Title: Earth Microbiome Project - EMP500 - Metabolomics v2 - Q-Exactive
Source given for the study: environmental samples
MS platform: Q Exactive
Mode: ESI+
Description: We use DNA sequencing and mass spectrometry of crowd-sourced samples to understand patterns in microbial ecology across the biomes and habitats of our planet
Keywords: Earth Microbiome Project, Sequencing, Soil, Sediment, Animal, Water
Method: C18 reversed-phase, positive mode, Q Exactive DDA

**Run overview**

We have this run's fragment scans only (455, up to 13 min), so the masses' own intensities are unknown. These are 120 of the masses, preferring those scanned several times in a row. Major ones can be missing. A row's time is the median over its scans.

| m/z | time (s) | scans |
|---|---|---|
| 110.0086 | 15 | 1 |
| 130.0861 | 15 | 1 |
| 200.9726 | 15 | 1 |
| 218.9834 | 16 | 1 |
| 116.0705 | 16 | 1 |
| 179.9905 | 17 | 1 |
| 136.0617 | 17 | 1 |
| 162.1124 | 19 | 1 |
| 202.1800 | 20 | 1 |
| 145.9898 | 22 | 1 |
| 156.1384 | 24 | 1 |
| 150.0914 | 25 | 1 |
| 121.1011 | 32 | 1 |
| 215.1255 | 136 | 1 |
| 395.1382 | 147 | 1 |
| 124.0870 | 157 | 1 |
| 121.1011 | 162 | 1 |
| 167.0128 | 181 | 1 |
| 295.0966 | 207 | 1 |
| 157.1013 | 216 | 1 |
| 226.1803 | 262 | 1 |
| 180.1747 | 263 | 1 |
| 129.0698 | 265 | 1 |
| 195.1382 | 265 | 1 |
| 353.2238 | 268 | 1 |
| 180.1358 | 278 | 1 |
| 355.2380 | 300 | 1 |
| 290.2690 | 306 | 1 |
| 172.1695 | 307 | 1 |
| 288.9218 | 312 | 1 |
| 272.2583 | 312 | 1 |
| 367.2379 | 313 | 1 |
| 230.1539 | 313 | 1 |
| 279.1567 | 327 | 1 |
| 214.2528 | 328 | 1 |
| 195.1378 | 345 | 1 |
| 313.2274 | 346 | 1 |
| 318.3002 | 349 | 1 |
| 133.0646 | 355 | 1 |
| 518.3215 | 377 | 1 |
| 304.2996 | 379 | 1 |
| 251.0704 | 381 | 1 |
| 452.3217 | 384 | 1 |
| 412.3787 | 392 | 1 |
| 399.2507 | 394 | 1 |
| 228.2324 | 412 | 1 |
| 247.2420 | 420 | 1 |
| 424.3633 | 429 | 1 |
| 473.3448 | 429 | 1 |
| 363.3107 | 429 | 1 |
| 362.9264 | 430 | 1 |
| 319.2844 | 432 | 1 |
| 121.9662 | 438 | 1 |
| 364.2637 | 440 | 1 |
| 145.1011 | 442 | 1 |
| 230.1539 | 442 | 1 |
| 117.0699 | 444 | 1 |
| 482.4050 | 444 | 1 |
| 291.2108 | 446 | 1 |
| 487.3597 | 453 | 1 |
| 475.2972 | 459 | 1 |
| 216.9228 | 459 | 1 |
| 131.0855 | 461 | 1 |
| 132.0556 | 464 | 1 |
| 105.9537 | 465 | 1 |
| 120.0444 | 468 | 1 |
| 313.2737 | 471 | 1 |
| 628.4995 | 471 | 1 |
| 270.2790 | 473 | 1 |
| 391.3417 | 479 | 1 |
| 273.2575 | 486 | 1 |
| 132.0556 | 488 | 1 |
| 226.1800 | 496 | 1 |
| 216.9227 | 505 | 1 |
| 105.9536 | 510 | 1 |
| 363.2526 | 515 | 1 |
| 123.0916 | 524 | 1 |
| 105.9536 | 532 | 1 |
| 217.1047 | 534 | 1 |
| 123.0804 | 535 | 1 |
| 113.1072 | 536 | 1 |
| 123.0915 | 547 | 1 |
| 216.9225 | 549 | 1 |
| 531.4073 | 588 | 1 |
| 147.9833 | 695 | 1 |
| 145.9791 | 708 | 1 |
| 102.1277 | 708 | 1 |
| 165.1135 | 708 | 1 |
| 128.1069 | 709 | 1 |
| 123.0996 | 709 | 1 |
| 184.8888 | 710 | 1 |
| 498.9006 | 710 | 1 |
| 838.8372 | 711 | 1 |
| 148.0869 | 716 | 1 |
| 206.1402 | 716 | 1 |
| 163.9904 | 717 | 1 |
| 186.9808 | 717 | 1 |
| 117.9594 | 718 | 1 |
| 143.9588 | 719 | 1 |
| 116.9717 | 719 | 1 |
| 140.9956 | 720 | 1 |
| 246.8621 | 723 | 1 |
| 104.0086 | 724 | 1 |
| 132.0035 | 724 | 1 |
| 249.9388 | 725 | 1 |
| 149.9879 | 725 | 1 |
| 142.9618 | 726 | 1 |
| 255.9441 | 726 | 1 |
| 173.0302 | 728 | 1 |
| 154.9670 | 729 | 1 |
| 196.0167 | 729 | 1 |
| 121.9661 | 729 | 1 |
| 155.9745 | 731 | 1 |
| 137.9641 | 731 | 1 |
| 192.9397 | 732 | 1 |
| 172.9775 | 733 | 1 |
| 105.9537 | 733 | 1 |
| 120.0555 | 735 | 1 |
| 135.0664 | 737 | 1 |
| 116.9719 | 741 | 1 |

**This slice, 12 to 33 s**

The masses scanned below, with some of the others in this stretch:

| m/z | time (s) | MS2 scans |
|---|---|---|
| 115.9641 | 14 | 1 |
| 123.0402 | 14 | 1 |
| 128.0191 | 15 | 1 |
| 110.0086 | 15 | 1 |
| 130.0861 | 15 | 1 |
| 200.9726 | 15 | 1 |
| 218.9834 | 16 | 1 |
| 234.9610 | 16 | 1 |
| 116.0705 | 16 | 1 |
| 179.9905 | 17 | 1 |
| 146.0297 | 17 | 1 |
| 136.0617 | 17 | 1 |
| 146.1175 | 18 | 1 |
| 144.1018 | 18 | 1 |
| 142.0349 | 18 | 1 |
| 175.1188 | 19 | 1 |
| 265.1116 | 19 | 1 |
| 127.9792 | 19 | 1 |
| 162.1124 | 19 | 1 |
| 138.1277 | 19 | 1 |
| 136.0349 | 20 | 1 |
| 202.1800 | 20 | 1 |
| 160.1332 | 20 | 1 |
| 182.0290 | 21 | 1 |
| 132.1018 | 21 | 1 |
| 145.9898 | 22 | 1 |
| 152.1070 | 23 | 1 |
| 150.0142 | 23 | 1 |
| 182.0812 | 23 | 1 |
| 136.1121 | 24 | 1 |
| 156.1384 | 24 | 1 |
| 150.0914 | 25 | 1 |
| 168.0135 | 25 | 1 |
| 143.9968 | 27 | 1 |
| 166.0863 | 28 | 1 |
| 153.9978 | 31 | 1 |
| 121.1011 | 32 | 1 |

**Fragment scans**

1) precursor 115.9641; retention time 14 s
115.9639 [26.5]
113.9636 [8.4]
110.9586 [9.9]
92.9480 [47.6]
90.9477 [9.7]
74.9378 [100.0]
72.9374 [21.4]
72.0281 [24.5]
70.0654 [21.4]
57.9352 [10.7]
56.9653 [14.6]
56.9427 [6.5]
Likely nickel adduct ion: NiC2H4NO+. (p = 0.77)

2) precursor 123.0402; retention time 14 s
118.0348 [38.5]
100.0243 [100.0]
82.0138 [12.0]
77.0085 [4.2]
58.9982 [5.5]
Likely magnesium adduct ion: MgC4H7N2O+. (p = 0.89)

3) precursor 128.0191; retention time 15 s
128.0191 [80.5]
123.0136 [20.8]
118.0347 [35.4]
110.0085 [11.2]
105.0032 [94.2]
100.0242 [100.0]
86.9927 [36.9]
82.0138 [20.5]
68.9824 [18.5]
Likely magnesium adduct ion: MgC3H6NO3+. (p = 0.73)

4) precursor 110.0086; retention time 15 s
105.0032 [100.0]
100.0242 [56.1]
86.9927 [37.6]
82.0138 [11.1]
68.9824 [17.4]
Likely magnesium adduct ion: MgC3H4NO2+. (p = 0.97)

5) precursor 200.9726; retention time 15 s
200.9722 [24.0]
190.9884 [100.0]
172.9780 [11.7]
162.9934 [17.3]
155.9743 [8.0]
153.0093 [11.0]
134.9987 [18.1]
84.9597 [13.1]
Likely calcium adduct ion: CaC8H3NO3+. (p = 0.93)

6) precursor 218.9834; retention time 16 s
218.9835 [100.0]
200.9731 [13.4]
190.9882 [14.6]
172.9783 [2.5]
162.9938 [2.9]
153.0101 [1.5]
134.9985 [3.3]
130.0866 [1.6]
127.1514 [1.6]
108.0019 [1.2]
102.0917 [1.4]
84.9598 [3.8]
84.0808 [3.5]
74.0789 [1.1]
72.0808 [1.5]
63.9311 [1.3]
Likely inorganic or metal-containing ion. This scan alone may not settle the call. (p = 0.78)

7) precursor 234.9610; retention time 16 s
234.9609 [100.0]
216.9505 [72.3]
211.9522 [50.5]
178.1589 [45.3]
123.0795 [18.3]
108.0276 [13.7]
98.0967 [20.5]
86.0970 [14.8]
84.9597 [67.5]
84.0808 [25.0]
Likely inorganic or metal-containing ion. This scan alone may not settle the call. (p = 0.78)

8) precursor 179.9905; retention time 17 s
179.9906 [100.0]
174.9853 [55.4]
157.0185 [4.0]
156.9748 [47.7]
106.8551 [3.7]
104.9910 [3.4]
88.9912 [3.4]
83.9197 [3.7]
Likely inorganic or metal-containing ion. This scan alone may not settle the call. (p = 0.78)

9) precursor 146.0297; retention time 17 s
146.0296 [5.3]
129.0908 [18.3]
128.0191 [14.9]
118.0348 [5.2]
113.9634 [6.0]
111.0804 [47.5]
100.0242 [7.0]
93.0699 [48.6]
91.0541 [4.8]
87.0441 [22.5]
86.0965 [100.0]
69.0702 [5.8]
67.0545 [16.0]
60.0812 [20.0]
Likely magnesium adduct ion: MgC3H8NO4+. This scan alone may not settle the call. (p = 0.94)

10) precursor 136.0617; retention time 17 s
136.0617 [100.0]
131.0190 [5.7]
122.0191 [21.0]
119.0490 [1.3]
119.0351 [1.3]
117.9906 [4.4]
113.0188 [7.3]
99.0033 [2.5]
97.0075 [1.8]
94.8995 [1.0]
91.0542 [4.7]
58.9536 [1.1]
The ion is C5H6N5+.

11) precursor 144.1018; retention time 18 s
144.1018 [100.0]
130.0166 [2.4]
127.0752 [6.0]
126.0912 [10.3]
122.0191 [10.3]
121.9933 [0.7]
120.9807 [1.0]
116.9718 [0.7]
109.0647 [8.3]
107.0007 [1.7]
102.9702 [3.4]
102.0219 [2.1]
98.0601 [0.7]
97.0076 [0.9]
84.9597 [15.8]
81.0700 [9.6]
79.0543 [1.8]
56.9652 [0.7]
The ion is C7H14NO2+. (p = 0.99).
Assigned peaks: 79.0543 C6H7+; 81.0700 C6H9+ (loss of CH5NO2); 109.0647 C7H9O+ (loss of H2O + NH3); 127.0752 C7H11O2+ (loss of NH3); 144.1018 C7H14NO2+ precursor

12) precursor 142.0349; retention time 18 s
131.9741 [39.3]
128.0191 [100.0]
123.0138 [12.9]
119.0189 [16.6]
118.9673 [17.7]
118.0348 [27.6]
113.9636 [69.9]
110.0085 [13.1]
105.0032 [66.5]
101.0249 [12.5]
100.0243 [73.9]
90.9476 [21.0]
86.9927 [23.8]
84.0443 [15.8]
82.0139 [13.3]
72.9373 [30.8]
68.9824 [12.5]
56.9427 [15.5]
Mass differences fit CH4O to 110.0085, C2H2O to 100.0243, C2H4O2 to 82.0139.

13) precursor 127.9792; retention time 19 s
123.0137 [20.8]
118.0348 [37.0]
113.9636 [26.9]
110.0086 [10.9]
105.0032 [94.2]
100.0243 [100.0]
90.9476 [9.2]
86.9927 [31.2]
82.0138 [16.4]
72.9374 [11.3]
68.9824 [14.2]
Likely inorganic or metal-containing ion. This scan alone may not settle the call. (p = 0.78)

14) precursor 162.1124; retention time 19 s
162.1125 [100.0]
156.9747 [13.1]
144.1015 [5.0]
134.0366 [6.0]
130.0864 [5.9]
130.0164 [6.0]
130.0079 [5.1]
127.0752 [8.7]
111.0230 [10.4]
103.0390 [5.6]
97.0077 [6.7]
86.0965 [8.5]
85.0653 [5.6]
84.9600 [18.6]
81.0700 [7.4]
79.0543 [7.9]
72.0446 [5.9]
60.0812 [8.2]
Best ion formula, uncertain: C7H16NO3+. (p = 0.88).
Assigned peaks: 60.0812 C3H10N+; 72.0446 C3H6NO+ (loss of C4H10O2); 79.0543 C6H7+; 81.0700 C6H9+; 85.0653 C5H9O+ (loss of C2H7NO2); 86.0965 C5H12N+ (loss of C2H4O3); 103.0390 C4H7O3+ (loss of C3H9N); 127.0752 C7H11O2+ (loss of H2O + NH3); 130.0864 C6H12NO2+ (loss of CH4O); 144.1015 C7H14NO2+ (loss of H2O); 162.1125 C7H16NO3+ precursor

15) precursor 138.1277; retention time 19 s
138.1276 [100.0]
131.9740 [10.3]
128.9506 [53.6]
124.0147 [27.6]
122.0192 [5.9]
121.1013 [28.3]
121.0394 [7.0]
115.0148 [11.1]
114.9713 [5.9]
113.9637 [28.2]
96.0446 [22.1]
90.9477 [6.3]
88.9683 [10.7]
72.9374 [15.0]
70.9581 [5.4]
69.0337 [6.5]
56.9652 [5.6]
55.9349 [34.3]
Best ion formula, uncertain: C9H16N+. Some main peaks are unassigned, so the spectrum may be mixed.

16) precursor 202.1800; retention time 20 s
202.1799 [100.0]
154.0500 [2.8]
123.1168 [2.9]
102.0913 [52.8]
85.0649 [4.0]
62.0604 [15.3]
Likely 4-Hydroxy-1-(2-hydroxyethyl)-2,2,6,6-tetramethylpiperidine, CC1(C)CC(O)CC(C)(C)N1CCO (C11H23NO2, [M+H]+). (p = 0.78). Class: Piperidines.
Assigned peaks: 62.0604 C2H8NO+; 85.0649 C5H9O+; 102.0913 C5H12NO+; 123.1168 C9H15+; 202.1799 C11H24NO2+ precursor
Structure candidates for C11H23NO2 [M+H]+, most likely first: 4-Hydroxy-1-(2-hydroxyethyl)-2,2,6,6-tetramethylpiperidine, CC1(C)CC(O)CC(C)(C)N1CCO: 0.78; 1-(2-hydroxyethyl)-2,2,5,6-tetramethylpiperidin-4-ol, CC1C(O)CC(C)(C)N(CCO)C1C: 0.04; 1-(2-hydroxyethyl)-2,2,5,5-tetramethylpiperidin-4-ol, CC1(C)CN(CCO)C(C)(C)CC1O: 0.04; other: 0.14

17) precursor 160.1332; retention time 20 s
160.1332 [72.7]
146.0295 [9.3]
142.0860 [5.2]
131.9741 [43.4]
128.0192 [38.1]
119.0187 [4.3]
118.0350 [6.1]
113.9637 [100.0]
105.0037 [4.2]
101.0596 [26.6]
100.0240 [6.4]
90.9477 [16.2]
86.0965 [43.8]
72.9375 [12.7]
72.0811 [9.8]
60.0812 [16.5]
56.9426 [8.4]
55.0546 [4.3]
Best ion formula, uncertain: C8H18NO2+. Some main peaks are unassigned, so the spectrum may be mixed.

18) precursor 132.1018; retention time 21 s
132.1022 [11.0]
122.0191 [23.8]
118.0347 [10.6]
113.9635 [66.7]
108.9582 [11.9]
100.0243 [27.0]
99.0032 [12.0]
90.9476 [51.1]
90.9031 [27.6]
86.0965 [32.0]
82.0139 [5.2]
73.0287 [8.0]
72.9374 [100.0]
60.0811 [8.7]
The ion is C6H14NO2+. Some main peaks are unassigned, so the spectrum may be mixed.

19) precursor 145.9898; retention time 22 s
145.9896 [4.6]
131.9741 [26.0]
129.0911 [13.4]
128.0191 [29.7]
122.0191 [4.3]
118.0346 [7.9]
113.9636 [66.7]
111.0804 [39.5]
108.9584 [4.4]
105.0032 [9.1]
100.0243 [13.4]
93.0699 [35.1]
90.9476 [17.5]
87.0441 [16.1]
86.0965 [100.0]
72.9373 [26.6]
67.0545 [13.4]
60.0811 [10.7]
Likely iron adduct ion: FeC3H8NO2+. (p = 0.96)

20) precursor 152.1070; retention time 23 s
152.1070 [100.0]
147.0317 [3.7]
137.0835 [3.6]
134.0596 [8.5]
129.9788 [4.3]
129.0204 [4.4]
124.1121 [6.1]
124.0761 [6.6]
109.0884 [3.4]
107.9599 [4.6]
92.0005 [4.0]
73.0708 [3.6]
Ion C9H14NO+, likely [M+H]+ of C9H13NO; structure open.

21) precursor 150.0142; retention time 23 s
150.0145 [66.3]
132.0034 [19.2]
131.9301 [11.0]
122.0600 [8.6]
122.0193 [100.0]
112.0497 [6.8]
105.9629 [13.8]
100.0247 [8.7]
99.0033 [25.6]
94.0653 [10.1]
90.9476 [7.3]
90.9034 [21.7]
Mass differences fit H2O to 132.0034, CO to 122.0193.

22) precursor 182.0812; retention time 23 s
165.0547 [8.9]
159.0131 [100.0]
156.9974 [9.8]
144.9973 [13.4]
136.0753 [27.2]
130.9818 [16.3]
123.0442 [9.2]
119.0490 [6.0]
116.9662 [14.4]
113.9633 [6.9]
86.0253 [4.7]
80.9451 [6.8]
The ion is C9H12NO3+. This scan alone may not settle the call. Some main peaks are unassigned, so the spectrum may be mixed.

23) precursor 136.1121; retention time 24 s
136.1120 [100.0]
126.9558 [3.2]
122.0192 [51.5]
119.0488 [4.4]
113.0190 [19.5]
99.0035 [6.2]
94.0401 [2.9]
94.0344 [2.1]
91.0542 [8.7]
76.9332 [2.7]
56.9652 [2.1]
The ion is C9H14N+.

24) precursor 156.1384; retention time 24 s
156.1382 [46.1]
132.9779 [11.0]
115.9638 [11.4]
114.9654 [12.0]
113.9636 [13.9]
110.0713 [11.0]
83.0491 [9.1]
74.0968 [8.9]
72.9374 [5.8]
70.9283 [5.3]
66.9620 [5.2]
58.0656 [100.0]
Likely Triacetonamine, CC1(C)CC(=O)CC(C)(C)N1 (C9H17NO, [M+H]+). (p = 0.84). Class: Piperidines.
Assigned peaks: 58.0656 C3H8N+ (loss of C6H10O); 74.0968 C4H12N+ (loss of C5H6O); 83.0491 C5H7O+ (loss of C4H11N); 156.1382 C9H18NO+ precursor
Structure candidates for C9H17NO [M+H]+, most likely first: Triacetonamine, CC1(C)CC(=O)CC(C)(C)N1: 0.84; other: 0.16

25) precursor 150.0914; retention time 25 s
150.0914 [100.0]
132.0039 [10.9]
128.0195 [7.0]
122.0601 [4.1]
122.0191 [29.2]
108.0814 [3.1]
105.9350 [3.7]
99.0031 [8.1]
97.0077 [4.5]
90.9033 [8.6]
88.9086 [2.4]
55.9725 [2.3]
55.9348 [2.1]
Best ion formula, uncertain: C9H12NO+.

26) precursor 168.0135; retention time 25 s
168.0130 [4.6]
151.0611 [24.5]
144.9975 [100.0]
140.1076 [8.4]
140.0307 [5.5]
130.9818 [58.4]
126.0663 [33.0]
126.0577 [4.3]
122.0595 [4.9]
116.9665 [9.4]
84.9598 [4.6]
Not annotated.

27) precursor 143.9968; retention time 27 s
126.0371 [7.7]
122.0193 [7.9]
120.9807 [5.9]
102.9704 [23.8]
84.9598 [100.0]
Likely inorganic or metal-containing ion. (p = 0.80)

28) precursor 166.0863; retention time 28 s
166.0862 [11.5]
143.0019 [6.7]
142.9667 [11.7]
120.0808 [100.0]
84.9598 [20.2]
Ion C9H12NO2+, likely [M+H]+ of C9H11NO2; structure open. This scan alone may not settle the call. (p = 0.91).
Assigned peaks: 120.0808 C8H10N+ (loss of CH2O2); 166.0862 C9H12NO2+ precursor
Structure candidates for C9H11NO2 [M+H]+, most likely first: Phenylalanine, NC(Cc1ccccc1)C(=O)O: 0.19; other: 0.81

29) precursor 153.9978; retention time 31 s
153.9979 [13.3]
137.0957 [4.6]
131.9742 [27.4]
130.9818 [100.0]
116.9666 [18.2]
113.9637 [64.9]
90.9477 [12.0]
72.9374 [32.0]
Likely inorganic or metal-containing ion. (p = 0.80)

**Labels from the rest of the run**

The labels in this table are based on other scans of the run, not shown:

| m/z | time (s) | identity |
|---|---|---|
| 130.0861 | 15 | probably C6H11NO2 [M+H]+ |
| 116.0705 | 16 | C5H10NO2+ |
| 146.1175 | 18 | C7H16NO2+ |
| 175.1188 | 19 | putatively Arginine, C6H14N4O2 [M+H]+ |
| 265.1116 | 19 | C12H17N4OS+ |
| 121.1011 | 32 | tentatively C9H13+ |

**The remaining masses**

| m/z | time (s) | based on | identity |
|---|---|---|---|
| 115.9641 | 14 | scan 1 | probably a nickel adduct ion |
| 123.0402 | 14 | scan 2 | probably a magnesium adduct ion |
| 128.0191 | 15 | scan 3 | probably a magnesium adduct ion |
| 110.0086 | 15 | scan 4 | probably a magnesium adduct ion |
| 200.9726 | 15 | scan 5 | probably a calcium adduct ion |
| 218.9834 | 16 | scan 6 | probably an inorganic or metal-containing ion |
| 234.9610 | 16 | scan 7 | probably an inorganic or metal-containing ion |
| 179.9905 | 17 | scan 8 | probably an inorganic or metal-containing ion |
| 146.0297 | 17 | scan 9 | probably a magnesium adduct ion |
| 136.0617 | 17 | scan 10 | probably C5H6N5+ |
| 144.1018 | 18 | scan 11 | C7H14NO2+ |
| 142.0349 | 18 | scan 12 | unlabelled |
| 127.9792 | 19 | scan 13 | probably an inorganic or metal-containing ion |
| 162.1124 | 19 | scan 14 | tentatively C7H16NO3+ |
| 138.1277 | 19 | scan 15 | tentatively C9H16N+ (the spectrum may be mixed) |
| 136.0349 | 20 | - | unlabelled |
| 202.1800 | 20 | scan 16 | likely 4-Hydroxy-1-(2-hydroxyethyl)-2,2,6,6-tetramethylpiperidine, C11H23NO2 [M+H]+, usually a lab contaminant |
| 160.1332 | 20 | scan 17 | tentatively C8H18NO2+ (the spectrum may be mixed) |
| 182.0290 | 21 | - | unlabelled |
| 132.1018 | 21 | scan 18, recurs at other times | probably C6H14NO2+ (the spectrum may be mixed) (perhaps background, or a peak's tail) |
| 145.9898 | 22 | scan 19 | probably an iron adduct ion |
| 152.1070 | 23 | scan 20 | probably C9H13NO [M+H]+ |
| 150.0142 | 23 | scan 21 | unlabelled |
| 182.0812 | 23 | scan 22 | probably C9H12NO3+ (the spectrum may be mixed) |
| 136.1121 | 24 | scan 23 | probably C9H14N+ |
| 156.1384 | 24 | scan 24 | likely Triacetonamine, C9H17NO [M+H]+, usually a lab contaminant |
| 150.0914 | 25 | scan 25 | tentatively C9H12NO+ |
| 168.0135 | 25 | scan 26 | unlabelled |
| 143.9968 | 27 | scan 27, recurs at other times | probably an inorganic or metal-containing ion (perhaps background, or a peak's tail) |
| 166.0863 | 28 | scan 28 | probably C9H11NO2 [M+H]+ |
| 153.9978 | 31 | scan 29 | probably an inorganic or metal-containing ion |